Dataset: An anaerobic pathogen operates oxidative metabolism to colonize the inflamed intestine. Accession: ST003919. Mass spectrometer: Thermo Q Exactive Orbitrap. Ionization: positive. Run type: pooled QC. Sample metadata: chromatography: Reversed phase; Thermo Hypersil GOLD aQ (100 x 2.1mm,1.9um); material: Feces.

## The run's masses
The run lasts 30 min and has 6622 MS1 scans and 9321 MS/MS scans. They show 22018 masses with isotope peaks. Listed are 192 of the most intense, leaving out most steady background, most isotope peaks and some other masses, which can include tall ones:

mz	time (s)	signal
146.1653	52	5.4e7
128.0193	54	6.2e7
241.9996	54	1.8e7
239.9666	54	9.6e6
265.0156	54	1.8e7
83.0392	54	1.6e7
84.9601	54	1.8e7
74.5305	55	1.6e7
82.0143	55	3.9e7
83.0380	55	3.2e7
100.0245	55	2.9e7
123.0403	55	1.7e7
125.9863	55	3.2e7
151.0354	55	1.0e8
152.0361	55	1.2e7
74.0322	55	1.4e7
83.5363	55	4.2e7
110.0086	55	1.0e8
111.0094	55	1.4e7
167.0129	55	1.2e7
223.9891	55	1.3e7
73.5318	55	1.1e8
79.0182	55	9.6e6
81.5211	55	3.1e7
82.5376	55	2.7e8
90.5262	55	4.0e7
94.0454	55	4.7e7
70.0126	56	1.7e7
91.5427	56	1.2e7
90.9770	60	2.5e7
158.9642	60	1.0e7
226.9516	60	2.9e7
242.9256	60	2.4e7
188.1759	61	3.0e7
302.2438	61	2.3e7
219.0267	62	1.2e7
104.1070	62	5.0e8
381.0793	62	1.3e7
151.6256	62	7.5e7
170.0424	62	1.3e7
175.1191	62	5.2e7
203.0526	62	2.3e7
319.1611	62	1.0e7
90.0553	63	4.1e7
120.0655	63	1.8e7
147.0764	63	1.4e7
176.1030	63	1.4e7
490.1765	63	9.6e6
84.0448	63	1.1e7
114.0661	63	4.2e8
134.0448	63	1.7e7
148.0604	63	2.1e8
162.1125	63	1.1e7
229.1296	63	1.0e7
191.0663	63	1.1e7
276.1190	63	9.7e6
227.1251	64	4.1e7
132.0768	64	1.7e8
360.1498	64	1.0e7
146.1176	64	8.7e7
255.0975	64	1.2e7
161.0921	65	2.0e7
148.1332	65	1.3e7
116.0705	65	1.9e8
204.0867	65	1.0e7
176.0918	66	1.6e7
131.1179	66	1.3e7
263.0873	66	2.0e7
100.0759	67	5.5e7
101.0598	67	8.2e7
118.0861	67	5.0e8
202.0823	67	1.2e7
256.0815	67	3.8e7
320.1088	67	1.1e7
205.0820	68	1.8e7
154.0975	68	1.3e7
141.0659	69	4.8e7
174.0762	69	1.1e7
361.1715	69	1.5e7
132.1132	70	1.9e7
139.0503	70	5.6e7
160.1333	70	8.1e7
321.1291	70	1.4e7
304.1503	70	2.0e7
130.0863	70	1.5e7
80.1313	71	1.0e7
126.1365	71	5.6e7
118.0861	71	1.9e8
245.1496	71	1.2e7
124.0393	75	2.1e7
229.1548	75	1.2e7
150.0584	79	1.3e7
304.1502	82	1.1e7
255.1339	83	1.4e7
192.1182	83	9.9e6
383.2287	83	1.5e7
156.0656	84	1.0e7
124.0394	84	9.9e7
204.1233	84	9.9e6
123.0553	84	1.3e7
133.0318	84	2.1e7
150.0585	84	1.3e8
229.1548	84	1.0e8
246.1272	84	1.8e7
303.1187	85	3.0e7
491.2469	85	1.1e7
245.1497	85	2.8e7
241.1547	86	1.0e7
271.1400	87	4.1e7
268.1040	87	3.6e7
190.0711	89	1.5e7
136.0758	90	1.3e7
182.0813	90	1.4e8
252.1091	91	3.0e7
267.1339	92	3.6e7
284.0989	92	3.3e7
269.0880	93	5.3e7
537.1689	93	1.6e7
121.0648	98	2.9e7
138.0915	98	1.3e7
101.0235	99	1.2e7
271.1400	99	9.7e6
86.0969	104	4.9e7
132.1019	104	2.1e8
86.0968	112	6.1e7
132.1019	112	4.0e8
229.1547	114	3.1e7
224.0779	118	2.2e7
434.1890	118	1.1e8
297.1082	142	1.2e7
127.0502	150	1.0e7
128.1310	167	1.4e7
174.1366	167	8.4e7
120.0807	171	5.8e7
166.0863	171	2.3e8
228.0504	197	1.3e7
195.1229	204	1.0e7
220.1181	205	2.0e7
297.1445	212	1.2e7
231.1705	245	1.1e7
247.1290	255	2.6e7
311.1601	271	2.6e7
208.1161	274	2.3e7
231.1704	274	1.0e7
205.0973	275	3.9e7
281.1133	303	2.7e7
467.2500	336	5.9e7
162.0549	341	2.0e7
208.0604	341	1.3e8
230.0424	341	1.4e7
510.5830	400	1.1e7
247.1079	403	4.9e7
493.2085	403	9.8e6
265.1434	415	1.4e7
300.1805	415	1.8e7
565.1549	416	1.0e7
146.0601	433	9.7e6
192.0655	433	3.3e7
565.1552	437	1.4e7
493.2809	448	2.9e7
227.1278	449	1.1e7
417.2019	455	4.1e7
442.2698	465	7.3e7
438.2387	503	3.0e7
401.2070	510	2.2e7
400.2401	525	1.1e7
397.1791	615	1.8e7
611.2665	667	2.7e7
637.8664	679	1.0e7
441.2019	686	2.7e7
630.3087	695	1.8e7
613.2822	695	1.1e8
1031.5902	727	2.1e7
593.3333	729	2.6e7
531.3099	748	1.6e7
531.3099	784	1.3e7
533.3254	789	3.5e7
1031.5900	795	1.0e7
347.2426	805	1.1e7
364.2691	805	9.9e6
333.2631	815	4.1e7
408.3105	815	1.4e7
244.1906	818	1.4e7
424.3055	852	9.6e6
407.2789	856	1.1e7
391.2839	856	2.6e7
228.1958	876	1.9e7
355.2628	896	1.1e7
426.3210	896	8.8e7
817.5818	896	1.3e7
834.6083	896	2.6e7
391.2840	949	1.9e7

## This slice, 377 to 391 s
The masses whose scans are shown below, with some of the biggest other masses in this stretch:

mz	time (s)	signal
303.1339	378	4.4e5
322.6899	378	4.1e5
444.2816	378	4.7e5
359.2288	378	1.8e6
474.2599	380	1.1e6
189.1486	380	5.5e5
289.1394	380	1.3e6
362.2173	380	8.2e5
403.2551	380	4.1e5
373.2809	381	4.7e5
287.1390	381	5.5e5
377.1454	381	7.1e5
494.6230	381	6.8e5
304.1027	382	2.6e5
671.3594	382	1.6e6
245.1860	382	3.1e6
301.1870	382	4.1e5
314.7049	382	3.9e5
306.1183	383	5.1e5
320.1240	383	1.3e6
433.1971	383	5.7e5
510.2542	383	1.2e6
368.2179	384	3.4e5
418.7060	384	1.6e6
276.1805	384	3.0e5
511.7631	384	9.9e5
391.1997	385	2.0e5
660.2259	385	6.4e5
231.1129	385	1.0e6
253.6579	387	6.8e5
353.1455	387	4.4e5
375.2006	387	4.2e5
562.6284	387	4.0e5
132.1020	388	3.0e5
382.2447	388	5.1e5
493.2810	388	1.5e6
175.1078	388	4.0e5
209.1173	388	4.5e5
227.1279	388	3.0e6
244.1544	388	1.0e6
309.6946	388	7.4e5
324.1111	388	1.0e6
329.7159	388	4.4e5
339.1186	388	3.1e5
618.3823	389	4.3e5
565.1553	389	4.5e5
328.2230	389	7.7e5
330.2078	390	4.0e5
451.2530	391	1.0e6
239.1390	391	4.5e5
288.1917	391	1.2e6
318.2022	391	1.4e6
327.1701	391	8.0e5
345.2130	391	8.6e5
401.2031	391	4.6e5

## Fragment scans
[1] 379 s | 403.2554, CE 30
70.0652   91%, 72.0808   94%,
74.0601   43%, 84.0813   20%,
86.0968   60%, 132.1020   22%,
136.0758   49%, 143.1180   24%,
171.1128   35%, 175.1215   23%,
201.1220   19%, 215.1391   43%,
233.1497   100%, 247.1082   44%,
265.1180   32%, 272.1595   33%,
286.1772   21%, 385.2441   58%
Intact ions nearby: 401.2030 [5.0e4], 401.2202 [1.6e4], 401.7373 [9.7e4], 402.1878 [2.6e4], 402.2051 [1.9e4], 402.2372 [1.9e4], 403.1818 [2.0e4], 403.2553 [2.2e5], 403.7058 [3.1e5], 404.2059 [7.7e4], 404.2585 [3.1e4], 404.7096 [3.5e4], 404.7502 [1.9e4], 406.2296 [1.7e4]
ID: Likely formula C18H34N4O6 ([M+H]+, ion C18H35N4O6+). Confidence 0.99.
Annotated peaks:
  m/z 385.2441 C18H33N4O5+
  m/z 286.1772 C13H24N3O4+
  m/z 233.1497 C10H21N2O4+
  m/z 215.1391 C10H19N2O3+
  m/z 171.1128 C8H15N2O2+
  m/z 143.1180 C7H15N2O+
  m/z 136.0758 C8H10NO+
  m/z 132.1020 C6H14NO2+
  m/z 86.0968 C5H12N+
  m/z 84.0813 C5H10N+
  m/z 74.0601 C3H8NO+
  m/z 72.0808 C4H10N+
  m/z 70.0652 C4H8N+

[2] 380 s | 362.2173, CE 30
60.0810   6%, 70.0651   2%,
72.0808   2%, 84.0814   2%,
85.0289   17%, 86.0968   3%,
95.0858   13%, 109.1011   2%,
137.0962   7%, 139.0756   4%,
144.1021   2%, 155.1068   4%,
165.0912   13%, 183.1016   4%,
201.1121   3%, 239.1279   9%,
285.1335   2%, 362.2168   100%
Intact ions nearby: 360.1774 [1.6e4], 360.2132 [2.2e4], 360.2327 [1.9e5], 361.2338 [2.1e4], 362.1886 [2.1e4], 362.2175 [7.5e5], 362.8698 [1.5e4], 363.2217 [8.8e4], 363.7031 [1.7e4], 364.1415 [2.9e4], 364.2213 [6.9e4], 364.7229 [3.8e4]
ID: Lipid CAR 10:1;O3 (C17H31NO7, [M+H]+); chains and positions are not fixed. Confidence 0.97.
Annotated peaks:
  m/z 362.2168 C17H32NO7+ precursor
  m/z 285.1335 C14H21O6+
  m/z 201.1121 C10H17O4+
  m/z 183.1016 C10H15O3+
  m/z 165.0912 C10H13O2+
  m/z 155.1068 C9H15O2+
  m/z 144.1021 C7H14NO2+
  m/z 139.0756 C8H11O2+
  m/z 137.0962 C9H13O+
  m/z 109.1011 C8H13+
  m/z 95.0858 C7H11+
  m/z 86.0968 C5H12N+
  m/z 85.0289 C4H5O2+
  m/z 84.0814 C5H10N+
  m/z 72.0808 C4H10N+
  m/z 70.0651 C4H8N+
  m/z 60.0810 C3H10N+

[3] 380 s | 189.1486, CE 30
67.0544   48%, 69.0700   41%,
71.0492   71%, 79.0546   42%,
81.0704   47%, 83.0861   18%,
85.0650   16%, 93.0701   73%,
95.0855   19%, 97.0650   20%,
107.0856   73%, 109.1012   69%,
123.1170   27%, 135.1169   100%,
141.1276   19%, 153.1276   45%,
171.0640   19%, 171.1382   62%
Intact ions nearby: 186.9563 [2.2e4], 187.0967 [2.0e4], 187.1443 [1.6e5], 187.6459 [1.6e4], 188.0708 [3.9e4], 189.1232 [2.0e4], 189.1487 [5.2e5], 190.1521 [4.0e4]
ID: Likely formula C10H20O3 ([M+H]+, ion C10H21O3+). Confidence 0.96.
Annotated peaks:
  m/z 171.1382 C10H19O2+
  m/z 153.1276 C10H17O+
  m/z 141.1276 C9H17O+
  m/z 135.1169 C10H15+
  m/z 123.1170 C9H15+
  m/z 109.1012 C8H13+
  m/z 107.0856 C8H11+
  m/z 97.0650 C6H9O+
  m/z 95.0855 C7H11+
  m/z 93.0701 C7H9+
  m/z 85.0650 C5H9O+
  m/z 83.0861 C6H11+
  m/z 81.0704 C6H9+
  m/z 79.0546 C6H7+
  m/z 71.0492 C4H7O+
  m/z 69.0700 C5H9+
  m/z 67.0544 C5H7+

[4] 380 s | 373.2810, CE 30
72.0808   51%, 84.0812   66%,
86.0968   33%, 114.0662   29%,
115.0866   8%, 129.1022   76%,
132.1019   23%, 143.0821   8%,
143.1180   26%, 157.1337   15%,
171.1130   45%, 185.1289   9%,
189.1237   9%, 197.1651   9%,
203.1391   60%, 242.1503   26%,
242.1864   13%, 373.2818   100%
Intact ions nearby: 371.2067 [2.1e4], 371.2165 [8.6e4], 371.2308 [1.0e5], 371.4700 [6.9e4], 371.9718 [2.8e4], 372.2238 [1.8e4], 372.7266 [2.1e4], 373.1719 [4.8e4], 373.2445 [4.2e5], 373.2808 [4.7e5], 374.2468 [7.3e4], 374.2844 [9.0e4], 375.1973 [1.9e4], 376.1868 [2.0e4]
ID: Likely formula C18H36N4O4 ([M+H]+, ion C18H37N4O4+). Confidence 0.90.
Annotated peaks:
  m/z 373.2818 C18H37N4O4+ precursor
  m/z 242.1864 C12H24N3O2+
  m/z 242.1503 C11H20N3O3+
  m/z 203.1391 C9H19N2O3+
  m/z 197.1651 C11H21N2O+
  m/z 189.1237 C8H17N2O3+
  m/z 185.1289 C9H17N2O2+
  m/z 171.1130 C8H15N2O2+
  m/z 157.1337 C8H17N2O+
  m/z 143.1180 C7H15N2O+
  m/z 143.0821 C6H11N2O2+
  m/z 132.1019 C6H14NO2+
  m/z 129.1022 C6H13N2O+
  m/z 115.0866 C5H11N2O+
  m/z 114.0662 C4H8N3O+
  m/z 86.0968 C5H12N+
  m/z 84.0812 C5H10N+
  m/z 72.0808 C4H10N+

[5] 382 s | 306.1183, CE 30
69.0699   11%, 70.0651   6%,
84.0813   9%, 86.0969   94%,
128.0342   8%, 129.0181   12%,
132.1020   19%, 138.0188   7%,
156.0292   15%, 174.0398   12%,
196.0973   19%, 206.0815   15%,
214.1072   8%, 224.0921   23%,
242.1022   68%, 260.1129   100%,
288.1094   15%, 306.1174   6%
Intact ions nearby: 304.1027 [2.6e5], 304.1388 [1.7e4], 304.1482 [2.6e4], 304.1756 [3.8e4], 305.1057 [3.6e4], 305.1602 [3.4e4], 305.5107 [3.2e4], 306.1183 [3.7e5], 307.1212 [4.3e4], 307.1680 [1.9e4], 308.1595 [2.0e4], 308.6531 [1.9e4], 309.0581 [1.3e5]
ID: Ion formula C12H20NO8+; adduct and structure open. Confidence 1.00. Likely class: Carboxylic acids and derivatives.
Annotated peaks:
  m/z 306.1174 C12H20NO8+ precursor
  m/z 260.1129 C11H18NO6+
  m/z 242.1022 C11H16NO5+
  m/z 224.0921 C11H14NO4+
  m/z 214.1072 C10H16NO4+
  m/z 206.0815 C11H12NO3+
  m/z 196.0973 C10H14NO3+
  m/z 174.0398 C6H8NO5+
  m/z 156.0292 C6H6NO4+
  m/z 138.0188 C6H4NO3+
  m/z 132.1020 C6H14NO2+
  m/z 129.0181 C5H5O4+
  m/z 128.0342 C5H6NO3+
  m/z 86.0969 C5H12N+
  m/z 84.0813 C5H10N+
  m/z 70.0651 C4H8N+
  m/z 69.0699 C5H9+

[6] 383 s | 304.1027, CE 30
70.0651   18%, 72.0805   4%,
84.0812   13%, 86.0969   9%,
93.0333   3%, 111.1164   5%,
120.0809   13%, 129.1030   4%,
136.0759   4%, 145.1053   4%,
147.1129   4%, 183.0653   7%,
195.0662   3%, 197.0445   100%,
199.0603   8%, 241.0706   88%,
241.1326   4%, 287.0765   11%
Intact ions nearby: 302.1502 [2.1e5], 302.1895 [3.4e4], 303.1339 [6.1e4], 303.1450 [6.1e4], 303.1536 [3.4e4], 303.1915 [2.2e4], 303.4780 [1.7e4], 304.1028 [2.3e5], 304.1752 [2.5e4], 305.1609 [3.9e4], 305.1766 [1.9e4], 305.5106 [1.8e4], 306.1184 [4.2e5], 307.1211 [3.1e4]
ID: Ion formula C12H18NO8+; adduct and structure open. Confidence 0.98.
Annotated peaks:
  m/z 287.0765 C12H15O8+
  m/z 241.0706 C11H13O6+
  m/z 199.0603 C9H11O5+
  m/z 197.0445 C9H9O5+
  m/z 183.0653 C9H11O4+
  m/z 111.1164 C8H15+

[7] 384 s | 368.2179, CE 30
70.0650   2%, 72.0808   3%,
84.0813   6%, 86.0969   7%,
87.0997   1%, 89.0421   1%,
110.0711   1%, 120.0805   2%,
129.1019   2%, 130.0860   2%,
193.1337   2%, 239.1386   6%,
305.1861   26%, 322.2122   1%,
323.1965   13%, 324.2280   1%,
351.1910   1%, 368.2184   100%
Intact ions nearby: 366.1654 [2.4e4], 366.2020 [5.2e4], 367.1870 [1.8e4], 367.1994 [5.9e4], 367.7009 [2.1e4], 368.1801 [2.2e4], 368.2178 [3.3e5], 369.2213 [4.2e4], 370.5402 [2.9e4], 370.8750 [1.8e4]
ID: Ion C18H30N3O5+; neutral C18H29N3O5, RDBE 6; structure open.
Annotated peaks:
  m/z 368.2184 C18H30N3O5+ precursor
  m/z 351.1910 C18H27N2O5+
  m/z 324.2280 C17H30N3O3+
  m/z 323.1965 C17H27N2O4+
  m/z 322.2122 C17H28N3O3+
  m/z 305.1861 C17H25N2O3+
  m/z 239.1386 C12H19N2O3+
  m/z 193.1337 C11H17N2O+
  m/z 130.0860 C6H12NO2+
  m/z 129.1019 C6H13N2O+
  m/z 120.0805 C8H10N+
  m/z 110.0711 C5H8N3+
  m/z 86.0969 C5H12N+
  m/z 84.0813 C5H10N+
  m/z 72.0808 C4H10N+
  m/z 70.0650 C4H8N+

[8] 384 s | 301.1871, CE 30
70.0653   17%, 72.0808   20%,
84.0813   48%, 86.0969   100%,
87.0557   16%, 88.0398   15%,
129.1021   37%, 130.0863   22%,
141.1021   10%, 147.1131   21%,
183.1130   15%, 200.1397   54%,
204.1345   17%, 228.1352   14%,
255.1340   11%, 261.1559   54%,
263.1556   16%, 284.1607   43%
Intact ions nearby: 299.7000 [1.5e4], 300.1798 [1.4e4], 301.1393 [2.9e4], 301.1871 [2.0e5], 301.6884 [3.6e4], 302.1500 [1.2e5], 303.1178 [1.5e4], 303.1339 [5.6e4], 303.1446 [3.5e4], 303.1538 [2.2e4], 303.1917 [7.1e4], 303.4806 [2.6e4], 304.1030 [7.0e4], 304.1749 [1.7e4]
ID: Ion formula C13H25N4O4+; adduct and structure open. Confidence 0.99.
Annotated peaks:
  m/z 284.1607 C13H22N3O4+
  m/z 261.1559 C10H21N4O4+
  m/z 255.1340 C12H19N2O4+
  m/z 228.1352 C10H18N3O3+
  m/z 204.1345 C8H18N3O3+
  m/z 200.1397 C9H18N3O2+
  m/z 183.1130 C9H15N2O2+
  m/z 147.1131 C6H15N2O2+
  m/z 141.1021 C7H13N2O+
  m/z 130.0863 C6H12NO2+
  m/z 129.1021 C6H13N2O+
  m/z 88.0398 C3H6NO2+
  m/z 87.0557 C3H7N2O+
  m/z 86.0969 C5H12N+
  m/z 84.0813 C5H10N+
  m/z 72.0808 C4H10N+
  m/z 70.0653 C4H8N+

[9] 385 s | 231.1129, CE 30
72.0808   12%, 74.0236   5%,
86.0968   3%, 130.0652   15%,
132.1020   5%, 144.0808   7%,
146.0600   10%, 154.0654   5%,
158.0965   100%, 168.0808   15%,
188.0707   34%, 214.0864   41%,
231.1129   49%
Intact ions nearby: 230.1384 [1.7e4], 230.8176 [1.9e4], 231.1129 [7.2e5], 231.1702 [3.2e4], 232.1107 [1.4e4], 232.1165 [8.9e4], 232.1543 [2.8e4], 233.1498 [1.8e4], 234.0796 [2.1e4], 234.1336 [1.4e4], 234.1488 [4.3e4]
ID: Level 2: Tetrahydroharman-3-carboxylic acid | C13H14N2O2 | [M+H]+ | CC1NC(C(=O)O)Cc2c1[nH]c1ccccc21.
Annotated peaks:
  m/z 231.1129 C13H15N2O2+ precursor
  m/z 214.0864 C13H12NO2+
  m/z 188.0707 C11H10NO2+
  m/z 168.0808 C12H10N+
  m/z 158.0965 C11H12N+
  m/z 154.0654 C11H8N+
  m/z 146.0600 C9H8NO+
  m/z 144.0808 C10H10N+
  m/z 130.0652 C9H8N+ indolylmethyl (quinolinium)
  m/z 74.0236 C2H4NO2+

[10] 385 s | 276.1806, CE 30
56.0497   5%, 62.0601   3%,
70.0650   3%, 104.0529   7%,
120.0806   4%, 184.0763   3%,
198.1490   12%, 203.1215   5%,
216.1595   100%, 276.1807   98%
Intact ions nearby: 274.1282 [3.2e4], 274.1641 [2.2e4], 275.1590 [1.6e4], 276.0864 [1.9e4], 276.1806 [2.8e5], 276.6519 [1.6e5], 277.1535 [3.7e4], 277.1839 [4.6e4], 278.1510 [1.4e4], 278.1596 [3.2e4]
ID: Likely formula C13H25NO5 ([M+H]+, ion C13H26NO5+). Confidence 0.92.
Annotated peaks:
  m/z 276.1807 C13H26NO5+ precursor
  m/z 216.1595 C11H22NO3+
  m/z 198.1490 C11H20NO2+
  m/z 56.0497 C3H6N+

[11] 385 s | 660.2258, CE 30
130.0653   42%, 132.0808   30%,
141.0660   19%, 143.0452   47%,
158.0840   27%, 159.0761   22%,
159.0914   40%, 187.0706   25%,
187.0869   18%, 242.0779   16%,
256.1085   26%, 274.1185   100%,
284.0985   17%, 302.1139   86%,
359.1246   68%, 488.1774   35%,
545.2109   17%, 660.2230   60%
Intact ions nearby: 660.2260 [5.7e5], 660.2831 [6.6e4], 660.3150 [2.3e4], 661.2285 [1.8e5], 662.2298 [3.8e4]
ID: By mass alone: 159.0914 C10H11N2+, 159.0761 C6H11N2O3+, 143.0452 C5H7N2O3+, 141.0660 C6H9N2O2+, 132.0808 C9H10N+, 130.0653 C9H8N+. Possible markers: 159.0914 (tryptophan immonium), 130.0653 (indole methylene). Ranked ion formulas (unconfirmed): C28H34N7O12+ 0.41.

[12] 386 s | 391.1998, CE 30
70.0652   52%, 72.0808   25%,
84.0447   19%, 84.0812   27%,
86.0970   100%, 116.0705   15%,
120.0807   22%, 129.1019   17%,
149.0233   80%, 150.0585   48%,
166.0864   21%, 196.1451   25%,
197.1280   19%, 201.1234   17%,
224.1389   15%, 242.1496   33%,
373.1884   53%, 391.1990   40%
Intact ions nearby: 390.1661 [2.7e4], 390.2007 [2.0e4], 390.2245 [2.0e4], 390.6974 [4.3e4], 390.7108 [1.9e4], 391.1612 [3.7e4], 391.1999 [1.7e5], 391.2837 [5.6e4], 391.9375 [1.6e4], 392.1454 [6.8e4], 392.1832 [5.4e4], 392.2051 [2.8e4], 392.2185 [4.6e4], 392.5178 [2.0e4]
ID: Neutral losses: H2O to 373.1884. By mass alone: 166.0864 C9H12NO2+, 129.1019 C6H13N2O+, 120.0807 C8H10N+, 116.0705 C5H10NO2+, 86.0970 C5H12N+, 84.0812 C5H10N+, 84.0447 C4H6NO+, 72.0808 C4H10N+, 70.0652 C4H8N+. Possible markers: 120.0807 (phenylalanine immonium), 86.0970 (leucine or isoleucine immonium), 84.0812 (lysine or pipecolate immonium).

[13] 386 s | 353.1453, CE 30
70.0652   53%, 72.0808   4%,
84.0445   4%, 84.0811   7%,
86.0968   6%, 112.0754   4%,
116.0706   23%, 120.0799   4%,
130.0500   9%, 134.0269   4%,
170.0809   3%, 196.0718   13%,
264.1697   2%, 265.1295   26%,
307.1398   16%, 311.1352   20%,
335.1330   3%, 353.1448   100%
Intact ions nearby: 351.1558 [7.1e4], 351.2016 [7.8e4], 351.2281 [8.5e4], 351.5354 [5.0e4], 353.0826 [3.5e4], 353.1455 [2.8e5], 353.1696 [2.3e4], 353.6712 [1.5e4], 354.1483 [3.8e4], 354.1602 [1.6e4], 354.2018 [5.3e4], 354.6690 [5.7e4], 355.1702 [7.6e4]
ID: Ion formula probably C15H21N4O6+. Confidence 0.77.
Annotated peaks:
  m/z 353.1448 C15H21N4O6+ precursor
  m/z 311.1352 C13H19N4O5+
  m/z 307.1398 C14H19N4O4+
  m/z 265.1295 C12H17N4O3+
  m/z 196.0718 C8H10N3O3+
  m/z 170.0809 C8H12NO3+
  m/z 130.0500 C5H8NO3+
  m/z 120.0799 C8H10N+
  m/z 116.0706 C5H10NO2+
  m/z 112.0754 C6H10NO+
  m/z 86.0968 C5H12N+
  m/z 84.0811 C5H10N+
  m/z 84.0445 C4H6NO+
  m/z 72.0808 C4H10N+
  m/z 70.0652 C4H8N+

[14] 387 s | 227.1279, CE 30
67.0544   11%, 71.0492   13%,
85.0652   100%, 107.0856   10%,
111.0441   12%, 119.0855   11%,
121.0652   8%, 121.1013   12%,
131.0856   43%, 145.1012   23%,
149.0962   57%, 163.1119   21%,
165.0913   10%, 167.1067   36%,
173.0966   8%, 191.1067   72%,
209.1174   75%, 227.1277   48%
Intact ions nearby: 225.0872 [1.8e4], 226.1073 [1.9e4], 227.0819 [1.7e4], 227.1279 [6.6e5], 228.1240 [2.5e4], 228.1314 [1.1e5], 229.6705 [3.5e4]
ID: [M+H]+ of C12H18O4. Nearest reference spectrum 12-hydroxyjasmonic acid, C(C(=O)O)C1CCC(=O)C1CC=CCCO; the fit is partial, so an isomer is as likely.
Annotated peaks:
  m/z 227.1277 C12H19O4+ precursor
  m/z 209.1174 C12H17O3+
  m/z 191.1067 C12H15O2+
  m/z 173.0966 C12H13O+
  m/z 167.1067 C10H15O2+
  m/z 165.0913 C10H13O2+
  m/z 163.1119 C11H15O+
  m/z 149.0962 C10H13O+
  m/z 145.1012 C11H13+
  m/z 131.0856 C10H11+
  m/z 119.0855 C9H11+
  m/z 111.0441 C6H7O2+
  m/z 85.0652 C5H9O+
  m/z 71.0492 C4H7O+
  m/z 67.0544 C5H7+

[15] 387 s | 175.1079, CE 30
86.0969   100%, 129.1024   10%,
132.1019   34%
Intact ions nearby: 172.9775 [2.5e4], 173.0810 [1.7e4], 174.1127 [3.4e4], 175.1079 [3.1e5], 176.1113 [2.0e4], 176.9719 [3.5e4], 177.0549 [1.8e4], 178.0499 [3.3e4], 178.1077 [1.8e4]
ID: [M+H]+ of C7H14N2O3; a weak lead is 2-(carbamoylamino)-3-methylpentanoic acid, CCC(C)C(NC(N)=O)C(=O)O or something close to it. Confidence 0.51. Likely class: Carboxylic acids and derivatives.
Ranked candidates for C7H14N2O3 [M+H]+:
  2-(carbamoylamino)-3-methylpentanoic acid, CCC(C)C(NC(N)=O)C(=O)O (40%)
  CC(C)CC(NC(N)=O)C(=O)O (4%)
  not listed (56%)
Annotated peaks:
  m/z 132.1019 C6H14NO2+
  m/z 129.1024 C6H13N2O+
  m/z 86.0969 C5H12N+

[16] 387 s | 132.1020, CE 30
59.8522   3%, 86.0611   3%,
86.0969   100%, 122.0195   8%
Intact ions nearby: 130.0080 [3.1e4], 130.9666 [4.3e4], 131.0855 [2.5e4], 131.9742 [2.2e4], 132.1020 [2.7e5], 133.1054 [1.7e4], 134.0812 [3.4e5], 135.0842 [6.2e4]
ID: Comes out with scan 15, whose fragments include this mass, so it may be a piece formed before the scan. Without that clue: Ion formula C6H14NO2+; adduct and structure open. May be an in-source fragment. Confidence 1.00.
Annotated peaks:
  m/z 86.0969 C5H12N+

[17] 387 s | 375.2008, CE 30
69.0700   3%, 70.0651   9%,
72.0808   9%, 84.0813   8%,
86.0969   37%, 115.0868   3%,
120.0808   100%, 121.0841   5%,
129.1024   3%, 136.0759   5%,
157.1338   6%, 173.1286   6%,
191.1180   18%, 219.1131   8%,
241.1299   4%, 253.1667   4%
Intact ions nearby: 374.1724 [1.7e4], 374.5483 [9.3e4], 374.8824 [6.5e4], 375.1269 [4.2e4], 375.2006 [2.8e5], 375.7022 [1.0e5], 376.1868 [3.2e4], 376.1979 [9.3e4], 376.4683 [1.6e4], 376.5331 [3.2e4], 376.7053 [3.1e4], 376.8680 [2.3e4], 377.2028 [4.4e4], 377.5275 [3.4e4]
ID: By mass alone: 173.1286 C8H17N2O2+, 157.1338 C8H17N2O+, 120.0808 C8H10N+, 86.0969 C5H12N+, 84.0813 C5H10N+, 72.0808 C4H10N+, 70.0651 C4H8N+. Possible markers: 120.0808 (phenylalanine immonium), 86.0969 (leucine or isoleucine immonium).

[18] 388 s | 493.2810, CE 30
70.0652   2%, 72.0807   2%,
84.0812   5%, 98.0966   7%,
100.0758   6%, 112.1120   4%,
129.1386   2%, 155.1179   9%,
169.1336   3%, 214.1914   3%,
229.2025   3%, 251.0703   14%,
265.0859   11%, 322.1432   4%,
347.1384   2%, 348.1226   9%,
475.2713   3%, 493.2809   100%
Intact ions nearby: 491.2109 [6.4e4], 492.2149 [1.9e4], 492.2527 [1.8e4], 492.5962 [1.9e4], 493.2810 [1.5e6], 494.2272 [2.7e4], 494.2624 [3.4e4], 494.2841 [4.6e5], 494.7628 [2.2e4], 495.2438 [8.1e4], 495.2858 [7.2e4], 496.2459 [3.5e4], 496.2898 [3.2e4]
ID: Likely formula C28H36N4O4 ([M+H]+, ion C28H37N4O4+). Confidence 0.99.
Ranked candidates for C28H36N4O4 [M+H]+:
  O=C1C2c3cc(ccc3OC2c2ccc(O)cc2)C2CC(O)=NCCCN1CCCCNCCCN2 (28%)
  O=C1CC2NCCCNCCCCN(CCCN1)C(=O)C=Cc1ccc(O)c(c1)Oc1ccc2cc1 (17%)
  O=C1CC2NCCCCNCCCN(CCCN1)C(=O)C1c3cc2ccc3OC1c1ccc(O)cc1 (5%)
  O=C1CC2NCCCNCCCCN(CCCN1)C(=O)C1c3c(cccc32)OC1c1ccc(O)cc1 (4%)
  not listed (46%)
Annotated peaks:
  m/z 493.2809 C28H37N4O4+ precursor
  m/z 475.2713 C28H35N4O3+
  m/z 348.1226 C21H18NO4+
  m/z 347.1384 C21H19N2O3+
  m/z 322.1432 C20H20NO3+
  m/z 265.0859 C17H13O3+
  m/z 251.0703 C16H11O3+
  m/z 229.2025 C11H25N4O+
  m/z 214.1914 C11H24N3O+
  m/z 169.1336 C9H17N2O+
  m/z 155.1179 C8H15N2O+
  m/z 129.1386 C7H17N2+
  m/z 112.1120 C7H14N+
  m/z 100.0758 C5H10NO+
  m/z 98.0966 C6H12N+
  m/z 84.0812 C5H10N+
  m/z 72.0807 C4H10N+
  m/z 70.0652 C4H8N+

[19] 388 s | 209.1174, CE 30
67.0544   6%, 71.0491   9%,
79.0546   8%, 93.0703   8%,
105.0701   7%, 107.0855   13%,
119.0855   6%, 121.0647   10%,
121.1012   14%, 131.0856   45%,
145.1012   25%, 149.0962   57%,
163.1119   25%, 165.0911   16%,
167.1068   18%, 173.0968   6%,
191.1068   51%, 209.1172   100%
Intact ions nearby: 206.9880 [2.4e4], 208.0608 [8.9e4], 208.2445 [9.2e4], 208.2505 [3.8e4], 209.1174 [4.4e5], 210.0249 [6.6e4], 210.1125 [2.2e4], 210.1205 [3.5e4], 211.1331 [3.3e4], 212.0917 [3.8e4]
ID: Appears at about the same time as scan 14, and the two masses fit one molecule, C12H18O4, as [M+H]+ there and [M+H-H2O]+ here. So this ion is probably C12H17O3+.
Annotated peaks:
  m/z 209.1172 C12H17O3+ precursor
  m/z 191.1068 C12H15O2+
  m/z 173.0968 C12H13O+
  m/z 167.1068 C10H15O2+
  m/z 165.0911 C10H13O2+
  m/z 163.1119 C11H15O+
  m/z 149.0962 C10H13O+
  m/z 145.1012 C11H13+
  m/z 131.0856 C10H11+
  m/z 121.1012 C9H13+
  m/z 121.0647 C8H9O+
  m/z 119.0855 C9H11+
  m/z 107.0855 C8H11+
  m/z 105.0701 C8H9+
  m/z 93.0703 C7H9+
  m/z 79.0546 C6H7+
  m/z 71.0491 C4H7O+
  m/z 67.0544 C5H7+

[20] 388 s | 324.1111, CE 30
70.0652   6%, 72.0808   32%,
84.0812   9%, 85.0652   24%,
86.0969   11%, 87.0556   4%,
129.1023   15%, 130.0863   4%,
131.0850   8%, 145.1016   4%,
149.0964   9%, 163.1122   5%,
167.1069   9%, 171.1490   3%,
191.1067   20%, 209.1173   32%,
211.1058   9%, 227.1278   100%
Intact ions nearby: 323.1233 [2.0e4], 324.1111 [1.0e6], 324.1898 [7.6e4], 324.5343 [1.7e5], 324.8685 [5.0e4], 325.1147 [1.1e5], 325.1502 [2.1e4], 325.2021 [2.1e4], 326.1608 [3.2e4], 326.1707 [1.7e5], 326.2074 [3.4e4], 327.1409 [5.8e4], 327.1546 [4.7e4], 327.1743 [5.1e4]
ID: Ion formula C12H22NO7S+; adduct and structure open. Confidence 0.95.
Annotated peaks:
  m/z 227.1278 C12H19O4+
  m/z 167.1069 C10H15O2+
  m/z 163.1122 C11H15O+
  m/z 149.0964 C10H13O+
  m/z 131.0850 C10H11+
  m/z 85.0652 C5H9O+

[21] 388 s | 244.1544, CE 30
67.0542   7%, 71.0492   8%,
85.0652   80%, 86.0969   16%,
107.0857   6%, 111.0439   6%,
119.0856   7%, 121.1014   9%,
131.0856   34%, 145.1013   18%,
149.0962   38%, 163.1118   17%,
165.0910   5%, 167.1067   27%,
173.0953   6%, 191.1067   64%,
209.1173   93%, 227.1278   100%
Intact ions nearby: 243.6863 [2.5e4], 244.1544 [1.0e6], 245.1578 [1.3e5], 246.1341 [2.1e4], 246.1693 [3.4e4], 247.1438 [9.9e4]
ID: Appears at about the same time as scan 14, and together they fit one molecule, C12H18O4, as [M+H]+ there and [M+NH4]+ here. So this ion is probably C12H22NO4+.
Annotated peaks:
  m/z 227.1278 C12H19O4+
  m/z 209.1173 C12H17O3+
  m/z 191.1067 C12H15O2+
  m/z 173.0953 C12H13O+
  m/z 167.1067 C10H15O2+
  m/z 165.0910 C10H13O2+
  m/z 163.1118 C11H15O+
  m/z 149.0962 C10H13O+
  m/z 145.1013 C11H13+
  m/z 131.0856 C10H11+
  m/z 121.1014 C9H13+
  m/z 119.0856 C9H11+
  m/z 111.0439 C6H7O2+
  m/z 107.0857 C8H11+
  m/z 85.0652 C5H9O+
  m/z 71.0492 C4H7O+
  m/z 67.0542 C5H7+

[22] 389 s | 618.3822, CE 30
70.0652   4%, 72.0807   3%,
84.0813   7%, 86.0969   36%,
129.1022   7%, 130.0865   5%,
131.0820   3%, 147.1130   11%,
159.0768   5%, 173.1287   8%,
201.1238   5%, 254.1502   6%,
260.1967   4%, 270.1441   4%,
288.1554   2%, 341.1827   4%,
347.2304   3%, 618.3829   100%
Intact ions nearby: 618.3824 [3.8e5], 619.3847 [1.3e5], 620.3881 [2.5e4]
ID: Likely formula C27H51N7O9 ([M+H]+, ion C27H52N7O9+). Confidence 0.98.
Annotated peaks:
  m/z 618.3829 C27H52N7O9+ precursor
  m/z 341.1827 C15H25N4O5+
  m/z 288.1554 C12H22N3O5+
  m/z 270.1441 C12H20N3O4+
  m/z 260.1967 C12H26N3O3+
  m/z 254.1502 C12H20N3O3+
  m/z 201.1238 C9H17N2O3+
  m/z 173.1287 C8H17N2O2+
  m/z 159.0768 C6H11N2O3+
  m/z 147.1130 C6H15N2O2+
  m/z 131.0820 C5H11N2O2+
  m/z 130.0865 C6H12NO2+
  m/z 129.1022 C6H13N2O+
  m/z 86.0969 C5H12N+
  m/z 84.0813 C5H10N+
  m/z 72.0807 C4H10N+
  m/z 70.0652 C4H8N+

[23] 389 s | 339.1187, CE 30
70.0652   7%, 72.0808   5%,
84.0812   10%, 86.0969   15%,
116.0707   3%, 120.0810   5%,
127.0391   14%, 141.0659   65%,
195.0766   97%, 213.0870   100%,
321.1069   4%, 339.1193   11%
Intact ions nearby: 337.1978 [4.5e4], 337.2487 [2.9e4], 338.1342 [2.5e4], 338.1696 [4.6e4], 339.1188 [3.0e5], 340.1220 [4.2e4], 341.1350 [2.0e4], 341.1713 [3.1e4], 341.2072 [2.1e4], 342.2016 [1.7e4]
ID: Formula C15H18N2O7 ([M+H]+), rings plus double bonds: 8. No structure assigned.
Annotated peaks:
  m/z 339.1193 C15H19N2O7+ precursor
  m/z 213.0870 C9H13N2O4+
  m/z 195.0766 C9H11N2O3+
  m/z 141.0659 C6H9N2O2+
  m/z 127.0391 C6H7O3+
  m/z 120.0810 C8H10N+
  m/z 86.0969 C5H12N+
  m/z 84.0812 C5H10N+
  m/z 72.0808 C4H10N+
  m/z 70.0652 C4H8N+

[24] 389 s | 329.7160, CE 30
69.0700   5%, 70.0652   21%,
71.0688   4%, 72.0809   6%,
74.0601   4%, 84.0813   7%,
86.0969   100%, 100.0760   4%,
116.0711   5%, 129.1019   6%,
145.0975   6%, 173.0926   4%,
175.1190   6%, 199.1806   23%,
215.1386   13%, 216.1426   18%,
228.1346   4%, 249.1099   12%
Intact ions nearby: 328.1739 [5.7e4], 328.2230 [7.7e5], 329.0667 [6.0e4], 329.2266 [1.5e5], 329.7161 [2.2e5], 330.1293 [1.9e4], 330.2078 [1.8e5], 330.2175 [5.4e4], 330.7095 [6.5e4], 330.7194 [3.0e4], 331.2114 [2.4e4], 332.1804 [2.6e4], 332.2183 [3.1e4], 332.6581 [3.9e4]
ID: By mass alone: 129.1019 C6H13N2O+, 86.0969 C5H12N+, 84.0813 C5H10N+, 72.0809 C4H10N+, 70.0652 C4H8N+. Possible markers: 86.0969 (leucine or isoleucine immonium), 70.0652 (proline immonium). The spectrum may be mixed.

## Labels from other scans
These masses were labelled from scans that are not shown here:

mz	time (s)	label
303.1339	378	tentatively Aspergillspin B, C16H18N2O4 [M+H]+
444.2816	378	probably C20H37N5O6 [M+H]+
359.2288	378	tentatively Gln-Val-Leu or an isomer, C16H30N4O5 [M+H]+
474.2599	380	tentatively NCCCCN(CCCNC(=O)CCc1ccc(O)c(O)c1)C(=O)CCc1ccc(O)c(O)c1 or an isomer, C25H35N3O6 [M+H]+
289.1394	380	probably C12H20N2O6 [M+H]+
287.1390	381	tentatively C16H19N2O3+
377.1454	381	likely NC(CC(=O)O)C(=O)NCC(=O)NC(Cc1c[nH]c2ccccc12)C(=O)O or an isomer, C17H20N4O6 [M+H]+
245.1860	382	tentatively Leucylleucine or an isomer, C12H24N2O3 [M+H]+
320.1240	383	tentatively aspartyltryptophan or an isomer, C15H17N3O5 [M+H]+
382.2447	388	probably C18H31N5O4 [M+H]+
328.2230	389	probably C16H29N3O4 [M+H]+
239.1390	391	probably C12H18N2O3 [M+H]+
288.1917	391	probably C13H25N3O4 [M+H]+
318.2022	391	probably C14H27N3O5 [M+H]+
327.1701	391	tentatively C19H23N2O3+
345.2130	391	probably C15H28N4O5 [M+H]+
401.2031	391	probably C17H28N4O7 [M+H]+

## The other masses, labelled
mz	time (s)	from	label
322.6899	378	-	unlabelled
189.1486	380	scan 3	probably C10H20O3 [M+H]+
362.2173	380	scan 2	CAR 10:1;O3, C17H31NO7 [M+H]+
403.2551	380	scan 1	probably C18H34N4O6 [M+H]+
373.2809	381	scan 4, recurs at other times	probably C18H36N4O4 [M+H]+ (perhaps background, or a peak's tail)
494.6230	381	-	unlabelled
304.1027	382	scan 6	C12H18NO8+
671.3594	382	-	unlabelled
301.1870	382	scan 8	C13H25N4O4+
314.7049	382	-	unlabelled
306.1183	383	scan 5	C12H20NO8+
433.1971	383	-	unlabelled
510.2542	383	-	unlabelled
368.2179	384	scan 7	C18H30N3O5+
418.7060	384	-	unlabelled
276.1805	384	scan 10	probably C13H25NO5 [M+H]+
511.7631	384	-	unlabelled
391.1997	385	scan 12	unlabelled
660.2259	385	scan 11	unlabelled
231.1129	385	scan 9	putatively Tetrahydroharman-3-carboxylic acid, C13H14N2O2 [M+H]+
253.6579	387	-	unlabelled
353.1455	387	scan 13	tentatively C15H21N4O6+
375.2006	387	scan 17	unlabelled
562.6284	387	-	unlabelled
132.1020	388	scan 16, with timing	C6H14NO2+, probably an in-source fragment of the molecule that gives 175.1078 (tentatively 2-(carbamoylamino)-3-methylpentanoic acid or an isomer)
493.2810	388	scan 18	probably C28H36N4O4 [M+H]+
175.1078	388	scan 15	tentatively 2-(carbamoylamino)-3-methylpentanoic acid or an isomer, C7H14N2O3 [M+H]+
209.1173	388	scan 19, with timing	probably [M+H-H2O]+ of the molecule that gives 227.1279 (tentatively 12-hydroxyjasmonic acid or an isomer)
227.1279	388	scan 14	tentatively 12-hydroxyjasmonic acid or an isomer, C12H18O4 [M+H]+
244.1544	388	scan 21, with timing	probably [M+NH4]+ of the molecule that gives 227.1279 (tentatively 12-hydroxyjasmonic acid or an isomer)
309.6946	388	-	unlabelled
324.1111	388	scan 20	C12H22NO7S+
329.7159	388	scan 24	unlabelled
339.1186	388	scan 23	probably C15H18N2O7 [M+H]+
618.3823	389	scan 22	probably C27H51N7O9 [M+H]+
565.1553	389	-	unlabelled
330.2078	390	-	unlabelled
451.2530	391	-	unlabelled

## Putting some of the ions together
- At 388 s, 2 masses probably come from one molecule, tentatively 2-(carbamoylamino)-3-methylpentanoic acid or an isomer (C7H14N2O3): 175.1078 [M+H]+ and 132.1020 fragment.
- At 388 s, 3 masses probably come from one molecule, tentatively 12-hydroxyjasmonic acid or an isomer (C12H18O4): 227.1279 [M+H]+, 244.1544 [M+NH4]+ and 209.1173 [M+H-H2O]+.